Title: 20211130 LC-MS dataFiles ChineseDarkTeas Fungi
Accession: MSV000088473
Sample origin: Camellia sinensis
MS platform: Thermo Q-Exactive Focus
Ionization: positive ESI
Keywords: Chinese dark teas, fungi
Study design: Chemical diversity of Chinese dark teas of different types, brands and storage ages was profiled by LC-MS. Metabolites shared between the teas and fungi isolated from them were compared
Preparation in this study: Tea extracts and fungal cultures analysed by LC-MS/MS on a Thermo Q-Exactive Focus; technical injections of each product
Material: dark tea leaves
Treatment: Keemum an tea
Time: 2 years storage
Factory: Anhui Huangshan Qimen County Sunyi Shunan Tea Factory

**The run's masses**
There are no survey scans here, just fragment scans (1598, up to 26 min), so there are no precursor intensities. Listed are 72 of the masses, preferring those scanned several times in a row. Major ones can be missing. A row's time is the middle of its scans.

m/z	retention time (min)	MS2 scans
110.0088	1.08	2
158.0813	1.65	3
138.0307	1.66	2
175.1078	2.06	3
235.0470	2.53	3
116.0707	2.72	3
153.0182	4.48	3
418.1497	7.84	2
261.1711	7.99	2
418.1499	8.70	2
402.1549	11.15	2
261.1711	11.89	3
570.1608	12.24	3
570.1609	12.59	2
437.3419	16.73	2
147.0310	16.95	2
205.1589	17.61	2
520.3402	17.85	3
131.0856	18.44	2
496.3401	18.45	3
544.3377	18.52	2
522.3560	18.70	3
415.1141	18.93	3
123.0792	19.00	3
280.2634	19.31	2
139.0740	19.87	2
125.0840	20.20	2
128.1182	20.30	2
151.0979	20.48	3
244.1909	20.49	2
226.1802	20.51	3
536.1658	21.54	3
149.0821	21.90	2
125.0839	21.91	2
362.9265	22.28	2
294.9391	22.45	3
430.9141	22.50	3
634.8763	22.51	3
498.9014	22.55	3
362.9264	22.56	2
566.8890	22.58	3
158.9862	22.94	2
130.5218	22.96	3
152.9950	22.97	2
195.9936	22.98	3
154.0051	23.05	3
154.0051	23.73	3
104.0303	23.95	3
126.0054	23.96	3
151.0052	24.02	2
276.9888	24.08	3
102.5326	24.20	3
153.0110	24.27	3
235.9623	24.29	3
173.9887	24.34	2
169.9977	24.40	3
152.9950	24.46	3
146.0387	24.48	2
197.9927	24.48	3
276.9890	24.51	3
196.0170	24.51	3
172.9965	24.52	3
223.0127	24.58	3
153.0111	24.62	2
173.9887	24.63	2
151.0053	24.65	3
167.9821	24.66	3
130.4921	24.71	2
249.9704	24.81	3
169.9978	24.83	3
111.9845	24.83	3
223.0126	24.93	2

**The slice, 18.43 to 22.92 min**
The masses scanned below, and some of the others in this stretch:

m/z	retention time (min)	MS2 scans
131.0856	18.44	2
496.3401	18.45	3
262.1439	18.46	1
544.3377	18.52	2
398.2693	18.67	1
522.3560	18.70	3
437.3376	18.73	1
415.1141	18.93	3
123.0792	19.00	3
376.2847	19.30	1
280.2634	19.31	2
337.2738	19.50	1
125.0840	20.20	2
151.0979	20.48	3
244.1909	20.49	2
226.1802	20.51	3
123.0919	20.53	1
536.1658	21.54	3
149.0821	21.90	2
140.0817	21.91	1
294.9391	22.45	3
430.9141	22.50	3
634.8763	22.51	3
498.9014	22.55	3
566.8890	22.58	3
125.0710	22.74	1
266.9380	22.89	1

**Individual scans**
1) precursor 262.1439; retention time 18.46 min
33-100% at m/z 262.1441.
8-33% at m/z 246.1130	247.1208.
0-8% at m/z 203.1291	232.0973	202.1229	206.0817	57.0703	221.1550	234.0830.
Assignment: C15H20NO3+; most likely C15H19NO3 as [M+H]+. No structure assigned. (p = 0.96).
Assigned peaks:
m/z 262.1441 C15H20NO3+ (precursor)
m/z 247.1208 C14H17NO3+•
m/z 246.1130 C14H16NO3+
m/z 232.0973 C13H14NO3+
m/z 206.0817 C11H12NO3+
m/z 202.1229 C13H16NO+
m/z 57.0703 C4H9+

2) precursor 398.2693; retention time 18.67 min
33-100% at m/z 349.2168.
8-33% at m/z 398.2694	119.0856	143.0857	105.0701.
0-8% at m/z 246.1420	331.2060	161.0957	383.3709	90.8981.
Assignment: The ion is C25H36NO3+. (p = 1.00).
Assigned peaks:
m/z 398.2694 C25H36NO3+ (precursor)
m/z 349.2168 C24H29O2+
m/z 143.0857 C11H11+
m/z 119.0856 C9H11+
m/z 105.0701 C8H9+

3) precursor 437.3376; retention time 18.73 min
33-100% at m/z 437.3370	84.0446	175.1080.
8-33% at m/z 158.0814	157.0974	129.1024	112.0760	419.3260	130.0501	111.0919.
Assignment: C25H45N2O4+; most likely C25H44N2O4 as [M+H]+. No structure assigned. (p = 0.92).
Assigned peaks:
m/z 437.3370 C25H45N2O4+ (precursor)
m/z 175.1080 C7H15N2O3+
m/z 158.0814 C7H12NO3+
m/z 157.0974 C7H13N2O2+
m/z 130.0501 C5H8NO3+
m/z 129.1024 C6H13N2O+
m/z 112.0760 C6H10NO+
m/z 111.0919 C6H11N2+
m/z 84.0446 C4H6NO+

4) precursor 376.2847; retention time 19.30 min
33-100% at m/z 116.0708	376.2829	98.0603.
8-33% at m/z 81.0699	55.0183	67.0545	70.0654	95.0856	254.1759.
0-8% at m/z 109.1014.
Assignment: The ion is C23H38NO3+. (p = 0.95).
Assigned peaks:
m/z 376.2829 C23H38NO3+ (precursor)
m/z 254.1759 C14H24NO3+
m/z 116.0708 C5H10NO2+
m/z 109.1014 C8H13+
m/z 98.0603 C5H8NO+
m/z 95.0856 C7H11+
m/z 81.0699 C6H9+
m/z 70.0654 C4H8N+
m/z 67.0545 C5H7+
m/z 55.0183 C3H3O+

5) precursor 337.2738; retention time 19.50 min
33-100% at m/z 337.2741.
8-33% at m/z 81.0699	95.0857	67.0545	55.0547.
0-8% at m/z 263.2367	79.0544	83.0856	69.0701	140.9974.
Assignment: The ion is C21H37O3+. (p = 1.00).
Assigned peaks:
m/z 337.2741 C21H37O3+ (precursor)
m/z 263.2367 C18H31O+
m/z 95.0857 C7H11+
m/z 83.0856 C6H11+
m/z 81.0699 C6H9+
m/z 79.0544 C6H7+
m/z 69.0701 C5H9+
m/z 67.0545 C5H7+
m/z 55.0547 C4H7+

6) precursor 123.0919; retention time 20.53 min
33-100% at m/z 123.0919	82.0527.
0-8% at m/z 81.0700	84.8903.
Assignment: C7H11N2+; most likely C7H10N2 as [M+H]+. No structure assigned. (p = 0.92).
Assigned peaks:
m/z 123.0919 C7H11N2+ (precursor)
m/z 81.0700 C6H9+

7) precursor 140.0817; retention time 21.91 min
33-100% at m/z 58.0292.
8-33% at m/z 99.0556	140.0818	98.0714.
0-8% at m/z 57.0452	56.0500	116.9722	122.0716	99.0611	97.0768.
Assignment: C6H10N3O+; most likely C6H9N3O as [M+H]+. No structure assigned. (p = 0.88).
Ranked candidates for C6H9N3O [M+H]+:
2-methoxy-4,6-dimethyl-1,3,5-triazine, COc1nc(C)nc(C)n1 (15%)
something else (85%)
Assigned peaks:
m/z 140.0818 C6H10N3O+ (precursor)
m/z 99.0556 C4H7N2O+
m/z 98.0714 C4H8N3+
m/z 58.0292 C2H4NO+
m/z 57.0452 C2H5N2+
m/z 56.0500 C3H6N+

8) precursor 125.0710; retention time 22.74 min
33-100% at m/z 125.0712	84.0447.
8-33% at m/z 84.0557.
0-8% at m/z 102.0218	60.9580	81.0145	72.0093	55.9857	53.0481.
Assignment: The ion is C6H9N2O+. (p = 1.00).
Assigned peaks:
m/z 125.0712 C6H9N2O+ (precursor)
m/z 84.0447 C4H6NO+

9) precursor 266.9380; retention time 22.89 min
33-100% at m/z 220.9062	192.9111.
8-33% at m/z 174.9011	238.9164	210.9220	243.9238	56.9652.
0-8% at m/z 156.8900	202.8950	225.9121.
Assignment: Likely inorganic or metal-containing ion. (p = 0.80)

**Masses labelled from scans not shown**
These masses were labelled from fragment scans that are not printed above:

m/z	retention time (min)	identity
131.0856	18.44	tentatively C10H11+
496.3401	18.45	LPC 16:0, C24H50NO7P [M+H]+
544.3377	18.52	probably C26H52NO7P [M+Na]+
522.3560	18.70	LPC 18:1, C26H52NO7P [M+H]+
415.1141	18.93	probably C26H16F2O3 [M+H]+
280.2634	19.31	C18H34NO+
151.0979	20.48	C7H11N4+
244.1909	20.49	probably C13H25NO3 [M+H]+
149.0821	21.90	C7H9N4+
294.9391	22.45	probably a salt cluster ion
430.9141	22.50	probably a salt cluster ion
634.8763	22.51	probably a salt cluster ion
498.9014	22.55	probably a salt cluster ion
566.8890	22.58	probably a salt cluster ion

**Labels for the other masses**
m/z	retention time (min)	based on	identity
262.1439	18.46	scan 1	probably C15H19NO3 [M+H]+
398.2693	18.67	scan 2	C25H36NO3+
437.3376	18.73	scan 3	probably C25H44N2O4 [M+H]+
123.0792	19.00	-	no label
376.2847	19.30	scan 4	C23H38NO3+
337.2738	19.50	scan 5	C21H37O3+
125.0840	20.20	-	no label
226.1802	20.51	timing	probably [M+H-H2O]+ of the molecule that gives 244.1909 (C13H25NO3)
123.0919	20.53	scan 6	probably C7H10N2 [M+H]+
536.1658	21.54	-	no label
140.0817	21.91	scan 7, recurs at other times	probably C6H9N3O [M+H]+ (perhaps background, or a peak's tail)
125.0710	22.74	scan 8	C6H9N2O+
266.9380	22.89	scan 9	probably an inorganic or metal-containing ion

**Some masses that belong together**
- At 20.49 min, 2 masses probably come from one molecule, C13H25NO3: 244.1909 [M+H]+ and 226.1802 [M+H-H2O]+.